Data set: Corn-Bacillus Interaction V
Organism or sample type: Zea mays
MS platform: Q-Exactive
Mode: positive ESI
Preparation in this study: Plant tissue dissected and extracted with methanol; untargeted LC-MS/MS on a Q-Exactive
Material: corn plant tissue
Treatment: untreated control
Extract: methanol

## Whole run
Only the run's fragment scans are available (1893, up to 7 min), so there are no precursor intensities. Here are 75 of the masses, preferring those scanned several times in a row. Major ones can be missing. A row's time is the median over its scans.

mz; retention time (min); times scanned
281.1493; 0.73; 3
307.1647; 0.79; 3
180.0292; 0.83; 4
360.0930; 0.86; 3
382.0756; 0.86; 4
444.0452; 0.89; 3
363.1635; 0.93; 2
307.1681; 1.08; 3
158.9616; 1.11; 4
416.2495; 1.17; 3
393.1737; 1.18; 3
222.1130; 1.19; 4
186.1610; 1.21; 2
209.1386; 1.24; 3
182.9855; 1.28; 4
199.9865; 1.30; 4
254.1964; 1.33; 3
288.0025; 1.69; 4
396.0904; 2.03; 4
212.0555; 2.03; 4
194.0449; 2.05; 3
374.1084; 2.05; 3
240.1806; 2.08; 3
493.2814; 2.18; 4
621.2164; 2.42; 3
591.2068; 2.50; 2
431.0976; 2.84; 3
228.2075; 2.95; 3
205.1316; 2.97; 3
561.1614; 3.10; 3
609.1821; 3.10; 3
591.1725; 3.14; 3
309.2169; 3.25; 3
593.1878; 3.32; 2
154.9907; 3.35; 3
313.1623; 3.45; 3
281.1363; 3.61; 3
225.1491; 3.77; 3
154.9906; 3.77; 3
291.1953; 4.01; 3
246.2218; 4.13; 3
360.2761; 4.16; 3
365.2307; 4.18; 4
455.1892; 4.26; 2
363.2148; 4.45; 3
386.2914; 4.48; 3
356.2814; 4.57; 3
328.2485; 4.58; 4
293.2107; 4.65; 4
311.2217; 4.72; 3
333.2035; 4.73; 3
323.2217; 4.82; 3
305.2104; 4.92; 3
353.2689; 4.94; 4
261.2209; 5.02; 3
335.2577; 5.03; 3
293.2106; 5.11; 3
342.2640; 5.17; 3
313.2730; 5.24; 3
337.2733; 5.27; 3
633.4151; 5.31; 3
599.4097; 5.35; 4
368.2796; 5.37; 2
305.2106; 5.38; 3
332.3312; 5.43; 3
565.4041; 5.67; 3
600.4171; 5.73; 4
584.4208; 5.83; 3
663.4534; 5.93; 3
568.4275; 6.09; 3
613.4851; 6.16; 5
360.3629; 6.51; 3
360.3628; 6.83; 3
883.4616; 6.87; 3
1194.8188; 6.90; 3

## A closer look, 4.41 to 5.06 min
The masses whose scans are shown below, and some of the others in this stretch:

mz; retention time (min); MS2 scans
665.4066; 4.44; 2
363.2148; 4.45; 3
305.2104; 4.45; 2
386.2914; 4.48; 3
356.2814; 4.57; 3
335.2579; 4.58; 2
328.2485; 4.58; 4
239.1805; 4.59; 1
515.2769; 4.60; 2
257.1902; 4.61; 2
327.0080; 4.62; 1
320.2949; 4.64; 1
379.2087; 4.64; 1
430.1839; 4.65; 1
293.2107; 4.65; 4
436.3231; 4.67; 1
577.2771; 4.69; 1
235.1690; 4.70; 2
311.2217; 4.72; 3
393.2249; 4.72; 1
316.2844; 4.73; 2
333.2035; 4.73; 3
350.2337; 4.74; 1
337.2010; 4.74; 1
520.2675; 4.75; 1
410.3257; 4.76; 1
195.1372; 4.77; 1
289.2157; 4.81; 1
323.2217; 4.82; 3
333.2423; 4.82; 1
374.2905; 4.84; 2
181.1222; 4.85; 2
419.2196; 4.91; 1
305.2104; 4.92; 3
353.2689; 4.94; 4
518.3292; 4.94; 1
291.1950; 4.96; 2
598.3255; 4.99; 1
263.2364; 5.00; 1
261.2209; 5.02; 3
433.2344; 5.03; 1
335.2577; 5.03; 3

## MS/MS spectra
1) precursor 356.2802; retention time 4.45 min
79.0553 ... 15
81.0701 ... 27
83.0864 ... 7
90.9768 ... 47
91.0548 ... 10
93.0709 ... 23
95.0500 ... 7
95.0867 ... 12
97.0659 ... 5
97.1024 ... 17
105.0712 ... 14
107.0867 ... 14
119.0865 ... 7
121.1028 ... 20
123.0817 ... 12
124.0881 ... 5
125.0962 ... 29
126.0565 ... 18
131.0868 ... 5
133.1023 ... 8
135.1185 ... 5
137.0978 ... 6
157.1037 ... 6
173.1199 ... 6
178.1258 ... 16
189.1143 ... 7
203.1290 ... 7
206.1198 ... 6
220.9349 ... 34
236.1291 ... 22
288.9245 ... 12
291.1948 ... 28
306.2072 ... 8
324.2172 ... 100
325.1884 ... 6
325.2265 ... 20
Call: Tentative composition C20H38NO4+. A better scan would help confirm this. Some main peaks are unassigned, so the spectrum may be mixed.

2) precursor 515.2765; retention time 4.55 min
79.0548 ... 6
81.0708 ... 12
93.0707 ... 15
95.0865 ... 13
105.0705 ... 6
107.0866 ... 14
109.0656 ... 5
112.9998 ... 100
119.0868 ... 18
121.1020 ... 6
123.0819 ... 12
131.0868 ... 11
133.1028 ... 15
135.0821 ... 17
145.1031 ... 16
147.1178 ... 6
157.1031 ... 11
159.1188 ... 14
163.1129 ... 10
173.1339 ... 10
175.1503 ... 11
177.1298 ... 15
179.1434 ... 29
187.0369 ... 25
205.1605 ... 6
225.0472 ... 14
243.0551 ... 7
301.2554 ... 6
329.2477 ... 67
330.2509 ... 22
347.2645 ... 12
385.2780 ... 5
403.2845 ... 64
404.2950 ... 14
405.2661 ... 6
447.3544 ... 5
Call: Fragments with one fitting formula: 121.1020 C9H13+, 109.0656 C7H9O+, 105.0705 C8H9+, 93.0707 C7H9+, 79.0548 C6H7+.

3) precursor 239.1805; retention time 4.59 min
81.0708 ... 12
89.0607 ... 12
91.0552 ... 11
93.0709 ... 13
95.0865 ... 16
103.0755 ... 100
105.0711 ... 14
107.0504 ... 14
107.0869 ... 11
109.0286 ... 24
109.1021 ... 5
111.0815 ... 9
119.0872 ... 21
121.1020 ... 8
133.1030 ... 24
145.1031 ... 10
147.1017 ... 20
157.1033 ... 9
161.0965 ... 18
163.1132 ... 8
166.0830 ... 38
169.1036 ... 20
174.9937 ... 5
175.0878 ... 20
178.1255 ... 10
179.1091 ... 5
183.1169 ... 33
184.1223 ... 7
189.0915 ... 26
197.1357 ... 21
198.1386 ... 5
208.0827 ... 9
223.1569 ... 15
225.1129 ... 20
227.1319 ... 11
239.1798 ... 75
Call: Mass differences fit C4H8 to 183.1169. Fragments with one fitting formula: 121.1020 C9H13+, 109.1021 C8H13+.

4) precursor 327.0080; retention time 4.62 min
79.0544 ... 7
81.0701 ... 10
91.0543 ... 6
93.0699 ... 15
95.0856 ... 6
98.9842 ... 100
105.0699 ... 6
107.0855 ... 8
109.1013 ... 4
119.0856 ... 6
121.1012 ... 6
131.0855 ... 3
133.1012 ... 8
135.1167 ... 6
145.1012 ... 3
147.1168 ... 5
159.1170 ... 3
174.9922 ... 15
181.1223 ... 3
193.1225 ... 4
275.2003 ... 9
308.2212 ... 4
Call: Tentative composition C9H19Cl3O4P+.
Peak formulas, by exact mass:
121.1012 C9H13+
119.0856 C9H11+
109.1013 C8H13+
107.0855 C8H11+
105.0699 C8H9+
95.0856 C7H11+
93.0699 C7H9+
91.0543 C7H7+
81.0701 C6H9+
79.0544 C6H7+

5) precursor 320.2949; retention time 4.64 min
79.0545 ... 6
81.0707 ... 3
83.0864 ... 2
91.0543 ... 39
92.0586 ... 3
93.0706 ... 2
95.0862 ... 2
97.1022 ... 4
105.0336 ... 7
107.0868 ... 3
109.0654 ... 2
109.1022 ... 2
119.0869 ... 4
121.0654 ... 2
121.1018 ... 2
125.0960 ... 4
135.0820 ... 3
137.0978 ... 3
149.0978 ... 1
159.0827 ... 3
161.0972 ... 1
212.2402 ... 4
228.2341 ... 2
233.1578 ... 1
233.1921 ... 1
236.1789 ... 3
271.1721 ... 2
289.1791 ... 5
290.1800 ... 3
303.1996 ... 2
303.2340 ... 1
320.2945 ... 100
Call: Ranked ion formulas (unconfirmed): C21H38NO+ 0.80. Top candidate: [M+H]+ of C21H37NO. Under C21H38NO+: peaks explained: 125.0960 C8H13O+, 121.1018 C9H13+, 121.0654 C8H9O+, 109.0654 C7H9O+, 105.0336 C7H5O+, 97.1022 C7H13+, 95.0862 C7H11+, 93.0706 C7H9+, 91.0543 C7H7+, 83.0864 C6H11+, 81.0707 C6H9+, 79.0545 C6H7+.

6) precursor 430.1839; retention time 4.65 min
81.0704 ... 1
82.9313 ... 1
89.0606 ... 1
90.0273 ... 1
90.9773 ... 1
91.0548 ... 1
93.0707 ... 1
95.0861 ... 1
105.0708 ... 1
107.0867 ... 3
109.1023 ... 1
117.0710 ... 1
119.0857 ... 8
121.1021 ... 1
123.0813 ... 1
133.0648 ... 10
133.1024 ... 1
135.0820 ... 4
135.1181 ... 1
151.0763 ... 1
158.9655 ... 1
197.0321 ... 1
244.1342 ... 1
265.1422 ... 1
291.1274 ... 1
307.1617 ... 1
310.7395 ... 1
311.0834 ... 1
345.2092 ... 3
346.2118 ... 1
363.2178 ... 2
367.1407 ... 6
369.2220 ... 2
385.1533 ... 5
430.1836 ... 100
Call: The ion is C21H29NNaO7+. Another ion of the same compound would help confirm this.
Peak formulas, by exact mass:
430.1836 C21H29NNaO7+ (precursor)
265.1422 C13H22NaO4+
244.1342 C15H18NO2+
151.0763 C9H11O2+
133.0648 C9H9O+
123.0813 C8H11O+
121.1021 C9H13+
119.0857 C9H11+
105.0708 C8H9+
95.0861 C7H11+
93.0707 C7H9+
91.0548 C7H7+
89.0606 C4H9O2+
81.0704 C6H9+

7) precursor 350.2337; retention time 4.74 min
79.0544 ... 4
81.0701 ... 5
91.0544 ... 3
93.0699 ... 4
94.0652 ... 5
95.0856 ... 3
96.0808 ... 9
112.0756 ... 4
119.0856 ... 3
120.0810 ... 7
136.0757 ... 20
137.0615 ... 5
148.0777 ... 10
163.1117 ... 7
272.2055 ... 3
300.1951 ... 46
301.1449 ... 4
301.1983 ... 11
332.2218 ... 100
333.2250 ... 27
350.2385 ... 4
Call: The ion is C20H32NO4+.
Peak formulas, by exact mass:
332.2218 C20H30NO3+
300.1951 C19H26NO2+
163.1117 C11H15O+
136.0757 C8H10NO+
120.0810 C8H10N+
112.0756 C6H10NO+
96.0808 C6H10N+
94.0652 C6H8N+
81.0701 C6H9+
79.0544 C6H7+

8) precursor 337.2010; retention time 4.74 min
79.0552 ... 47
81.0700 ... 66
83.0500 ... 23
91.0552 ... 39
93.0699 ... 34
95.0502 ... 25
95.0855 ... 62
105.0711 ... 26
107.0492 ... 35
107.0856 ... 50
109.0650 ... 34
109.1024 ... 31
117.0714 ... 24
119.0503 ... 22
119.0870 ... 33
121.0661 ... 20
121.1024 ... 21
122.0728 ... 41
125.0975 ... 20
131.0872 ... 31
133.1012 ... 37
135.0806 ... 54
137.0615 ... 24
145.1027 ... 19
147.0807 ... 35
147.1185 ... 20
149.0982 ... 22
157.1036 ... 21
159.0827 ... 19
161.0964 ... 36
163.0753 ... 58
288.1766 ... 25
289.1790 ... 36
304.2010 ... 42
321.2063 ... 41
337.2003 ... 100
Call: The ion is C19H29O5+.
Peak formulas, by exact mass:
337.2003 C19H29O5+ (precursor)
289.1790 C18H25O3+
163.0753 C10H11O2+
161.0964 C11H13O+
147.0807 C10H11O+
135.0806 C9H11O+
133.1012 C10H13+
122.0728 C8H10O+•
109.0650 C7H9O+
107.0856 C8H11+
107.0492 C7H7O+
95.0855 C7H11+
95.0502 C6H7O+
93.0699 C7H9+
91.0552 C7H7+
83.0500 C5H7O+
81.0700 C6H9+
79.0552 C6H7+

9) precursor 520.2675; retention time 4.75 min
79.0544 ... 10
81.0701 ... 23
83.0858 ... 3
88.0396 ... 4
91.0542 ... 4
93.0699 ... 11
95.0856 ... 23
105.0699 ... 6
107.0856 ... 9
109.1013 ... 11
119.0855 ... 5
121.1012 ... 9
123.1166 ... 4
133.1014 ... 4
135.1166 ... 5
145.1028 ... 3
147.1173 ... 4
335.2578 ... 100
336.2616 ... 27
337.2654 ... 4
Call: The ion is C24H43NO9P+.
Peak formulas, by exact mass:
335.2578 C21H35O3+
135.1166 C10H15+
133.1014 C10H13+
121.1012 C9H13+
119.0855 C9H11+
109.1013 C8H13+
107.0856 C8H11+
105.0699 C8H9+
95.0856 C7H11+
93.0699 C7H9+
91.0542 C7H7+
88.0396 C3H6NO2+
81.0701 C6H9+
79.0544 C6H7+

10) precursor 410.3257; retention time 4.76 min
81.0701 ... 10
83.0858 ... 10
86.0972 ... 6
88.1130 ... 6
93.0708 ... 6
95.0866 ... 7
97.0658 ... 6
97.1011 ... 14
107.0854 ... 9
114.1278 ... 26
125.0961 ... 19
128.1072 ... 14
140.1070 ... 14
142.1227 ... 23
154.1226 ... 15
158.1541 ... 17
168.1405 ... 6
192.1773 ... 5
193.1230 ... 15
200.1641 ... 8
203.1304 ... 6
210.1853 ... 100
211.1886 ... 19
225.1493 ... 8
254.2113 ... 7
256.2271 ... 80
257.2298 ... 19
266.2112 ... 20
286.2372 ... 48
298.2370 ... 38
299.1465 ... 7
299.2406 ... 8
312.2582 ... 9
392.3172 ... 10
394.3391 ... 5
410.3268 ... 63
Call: The ion is C24H44NO4+.
Peak formulas, by exact mass:
410.3268 C24H44NO4+ (precursor)
392.3172 C24H42NO3+
298.2370 C17H32NO3+
286.2372 C16H32NO3+
266.2112 C16H28NO2+
256.2271 C15H30NO2+
254.2113 C15H28NO2+
225.1493 C13H21O3+
210.1853 C13H24NO+
200.1641 C11H22NO2+
193.1230 C12H17O2+
158.1541 C9H20NO+
154.1226 C9H16NO+
142.1227 C8H16NO+
140.1070 C8H14NO+
128.1072 C7H14NO+
125.0961 C8H13O+
114.1278 C7H16N+
107.0854 C8H11+
97.1011 C7H13+
97.0658 C6H9O+
95.0866 C7H11+
93.0708 C7H9+
88.1130 C5H14N+
86.0972 C5H12N+
83.0858 C6H11+
81.0701 C6H9+

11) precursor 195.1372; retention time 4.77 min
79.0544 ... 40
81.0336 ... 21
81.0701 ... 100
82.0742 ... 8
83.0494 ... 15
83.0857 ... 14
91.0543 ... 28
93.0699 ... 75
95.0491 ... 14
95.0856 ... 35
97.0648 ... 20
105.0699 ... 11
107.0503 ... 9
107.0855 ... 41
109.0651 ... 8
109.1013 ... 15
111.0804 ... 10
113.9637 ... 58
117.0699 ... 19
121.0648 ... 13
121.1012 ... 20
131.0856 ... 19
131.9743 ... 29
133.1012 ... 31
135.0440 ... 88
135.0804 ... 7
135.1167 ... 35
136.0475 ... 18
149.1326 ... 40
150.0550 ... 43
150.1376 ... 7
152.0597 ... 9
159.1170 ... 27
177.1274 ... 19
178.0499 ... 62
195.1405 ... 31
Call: The ion is C12H19O2+. May be an in-source fragment.
Peak formulas, by exact mass:
177.1274 C12H17O+
159.1170 C12H15+
149.1326 C11H17+
135.1167 C10H15+
135.0804 C9H11O+
133.1012 C10H13+
131.0856 C10H11+
121.1012 C9H13+
121.0648 C8H9O+
117.0699 C9H9+
111.0804 C7H11O+
109.1013 C8H13+
109.0651 C7H9O+
107.0855 C8H11+
105.0699 C8H9+
97.0648 C6H9O+
95.0856 C7H11+
95.0491 C6H7O+
93.0699 C7H9+
91.0543 C7H7+
83.0857 C6H11+
83.0494 C5H7O+
81.0701 C6H9+
81.0336 C5H5O+
79.0544 C6H7+

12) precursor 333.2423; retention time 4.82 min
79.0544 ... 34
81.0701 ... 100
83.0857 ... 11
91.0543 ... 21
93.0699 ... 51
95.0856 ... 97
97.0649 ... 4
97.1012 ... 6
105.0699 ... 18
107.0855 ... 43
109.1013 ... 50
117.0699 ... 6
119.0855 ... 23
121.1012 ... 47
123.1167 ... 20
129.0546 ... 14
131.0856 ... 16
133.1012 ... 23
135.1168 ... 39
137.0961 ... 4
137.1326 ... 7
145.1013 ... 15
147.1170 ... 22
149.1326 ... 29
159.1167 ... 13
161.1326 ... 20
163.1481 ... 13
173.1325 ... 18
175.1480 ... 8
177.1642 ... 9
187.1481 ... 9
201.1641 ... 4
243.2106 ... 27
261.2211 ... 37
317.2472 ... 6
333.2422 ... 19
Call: The ion is C21H33O3+.
Peak formulas, by exact mass:
333.2422 C21H33O3+ (precursor)
261.2211 C18H29O+
243.2106 C18H27+
201.1641 C15H21+
187.1481 C14H19+
177.1642 C13H21+
175.1480 C13H19+
173.1325 C13H17+
163.1481 C12H19+
161.1326 C12H17+
159.1167 C12H15+
149.1326 C11H17+
147.1170 C11H15+
145.1013 C11H13+
137.1326 C10H17+
135.1168 C10H15+
133.1012 C10H13+
131.0856 C10H11+
129.0546 C6H9O3+
123.1167 C9H15+
121.1012 C9H13+
119.0855 C9H11+
117.0699 C9H9+
109.1013 C8H13+
107.0855 C8H11+
105.0699 C8H9+
97.1012 C7H13+
97.0649 C6H9O+
95.0856 C7H11+
93.0699 C7H9+
91.0543 C7H7+
83.0857 C6H11+
81.0701 C6H9+
79.0544 C6H7+

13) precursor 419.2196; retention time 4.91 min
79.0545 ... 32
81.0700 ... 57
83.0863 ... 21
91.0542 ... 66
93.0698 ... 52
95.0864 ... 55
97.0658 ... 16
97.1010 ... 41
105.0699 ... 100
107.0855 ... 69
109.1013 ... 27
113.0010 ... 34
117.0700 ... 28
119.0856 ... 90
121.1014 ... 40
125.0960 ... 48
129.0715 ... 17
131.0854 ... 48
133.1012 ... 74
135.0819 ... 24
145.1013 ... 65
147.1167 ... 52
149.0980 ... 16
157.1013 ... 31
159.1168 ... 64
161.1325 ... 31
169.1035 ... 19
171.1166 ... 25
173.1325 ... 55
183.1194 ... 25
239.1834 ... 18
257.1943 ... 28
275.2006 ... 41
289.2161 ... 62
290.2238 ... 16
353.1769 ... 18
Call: Best formula C22H36O5 as [M+K]+; not identified further.
Peak formulas, by exact mass:
290.2238 C19H30O2+•
289.2161 C19H29O2+
275.2006 C18H27O2+
173.1325 C13H17+
171.1166 C13H15+
161.1325 C12H17+
159.1168 C12H15+
157.1013 C12H13+
147.1167 C11H15+
145.1013 C11H13+
133.1012 C10H13+
131.0854 C10H11+
125.0960 C8H13O+
121.1014 C9H13+
119.0856 C9H11+
117.0700 C9H9+
113.0010 C3H6KO2+
109.1013 C8H13+
107.0855 C8H11+
105.0699 C8H9+
97.1010 C7H13+
97.0658 C6H9O+
95.0864 C7H11+
93.0698 C7H9+
91.0542 C7H7+
83.0863 C6H11+
81.0700 C6H9+
79.0545 C6H7+

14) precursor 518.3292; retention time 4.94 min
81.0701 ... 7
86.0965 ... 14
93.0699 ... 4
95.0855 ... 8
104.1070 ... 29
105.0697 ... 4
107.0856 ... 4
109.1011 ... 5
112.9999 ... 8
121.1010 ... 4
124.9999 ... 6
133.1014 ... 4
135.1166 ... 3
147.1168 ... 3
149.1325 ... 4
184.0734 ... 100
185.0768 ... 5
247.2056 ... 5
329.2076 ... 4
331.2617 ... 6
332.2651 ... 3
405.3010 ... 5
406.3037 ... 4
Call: Fragments with one fitting formula: 104.1070 C5H14NO+, 95.0855 C7H11+, 86.0965 C5H12N+, 81.0701 C6H9+.

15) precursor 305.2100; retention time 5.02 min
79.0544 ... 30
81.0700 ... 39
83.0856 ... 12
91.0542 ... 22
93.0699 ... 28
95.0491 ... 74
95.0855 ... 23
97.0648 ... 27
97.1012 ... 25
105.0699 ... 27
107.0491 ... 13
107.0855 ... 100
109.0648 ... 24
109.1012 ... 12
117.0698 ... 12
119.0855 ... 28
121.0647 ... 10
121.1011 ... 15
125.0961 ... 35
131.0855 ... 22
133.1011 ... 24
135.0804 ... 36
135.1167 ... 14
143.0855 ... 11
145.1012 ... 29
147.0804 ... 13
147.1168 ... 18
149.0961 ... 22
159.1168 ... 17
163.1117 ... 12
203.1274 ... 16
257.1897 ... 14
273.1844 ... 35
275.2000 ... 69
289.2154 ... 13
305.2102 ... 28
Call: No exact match. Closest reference: FA 18:2;O3 ([M+H-2H2O]+ 293.2111), shifted by +12.0000 (+C). 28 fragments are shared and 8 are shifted. That gives C19H29O3+. The link is tentative.
Peak formulas, by exact mass:
305.2102 C19H29O3+ (precursor)
275.2000 C18H27O2+
257.1897 C18H25O+
163.1117 C11H15O+
159.1168 C12H15+
149.0961 C10H13O+
147.1168 C11H15+
147.0804 C10H11O+
145.1012 C11H13+
143.0855 C11H11+
135.1167 C10H15+
135.0804 C9H11O+
133.1011 C10H13+
131.0855 C10H11+
125.0961 C8H13O+
121.1011 C9H13+
121.0647 C8H9O+
119.0855 C9H11+
117.0698 C9H9+
109.1012 C8H13+
109.0648 C7H9O+
107.0855 C8H11+
107.0491 C7H7O+
105.0699 C8H9+
97.1012 C7H13+
97.0648 C6H9O+
95.0855 C7H11+
95.0491 C6H7O+
93.0699 C7H9+
91.0542 C7H7+
83.0856 C6H11+
81.0700 C6H9+
79.0544 C6H7+

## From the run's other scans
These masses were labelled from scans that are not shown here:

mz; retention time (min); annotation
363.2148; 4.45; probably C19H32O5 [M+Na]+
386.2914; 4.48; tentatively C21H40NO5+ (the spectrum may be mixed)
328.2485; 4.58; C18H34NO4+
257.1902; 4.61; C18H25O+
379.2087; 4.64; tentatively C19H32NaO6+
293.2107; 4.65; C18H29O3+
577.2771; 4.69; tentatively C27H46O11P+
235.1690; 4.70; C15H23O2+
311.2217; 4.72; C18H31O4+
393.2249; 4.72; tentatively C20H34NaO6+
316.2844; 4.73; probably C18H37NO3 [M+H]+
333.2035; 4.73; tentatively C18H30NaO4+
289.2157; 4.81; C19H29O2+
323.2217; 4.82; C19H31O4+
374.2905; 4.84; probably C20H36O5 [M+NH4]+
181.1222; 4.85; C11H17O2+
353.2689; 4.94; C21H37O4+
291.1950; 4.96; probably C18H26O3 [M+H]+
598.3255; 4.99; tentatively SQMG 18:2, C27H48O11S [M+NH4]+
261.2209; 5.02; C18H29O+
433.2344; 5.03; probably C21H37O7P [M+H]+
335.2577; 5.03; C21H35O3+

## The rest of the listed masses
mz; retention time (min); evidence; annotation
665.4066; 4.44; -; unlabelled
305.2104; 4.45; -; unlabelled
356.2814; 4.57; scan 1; tentatively C20H38NO4+ (the spectrum may be mixed)
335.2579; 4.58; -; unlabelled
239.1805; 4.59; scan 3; unlabelled
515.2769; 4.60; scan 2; unlabelled
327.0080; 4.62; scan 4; tentatively C9H19Cl3O4P+
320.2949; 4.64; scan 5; unlabelled
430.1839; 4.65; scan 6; probably C21H29NNaO7+
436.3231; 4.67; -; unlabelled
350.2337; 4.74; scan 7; C20H32NO4+
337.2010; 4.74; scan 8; C19H29O5+
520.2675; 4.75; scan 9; C24H43NO9P+
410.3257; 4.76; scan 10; C24H44NO4+
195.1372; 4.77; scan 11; C12H19O2+
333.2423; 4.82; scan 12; C21H33O3+
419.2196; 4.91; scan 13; probably C22H36O5 [M+K]+
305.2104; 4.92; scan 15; C19H29O3+
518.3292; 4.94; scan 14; unlabelled
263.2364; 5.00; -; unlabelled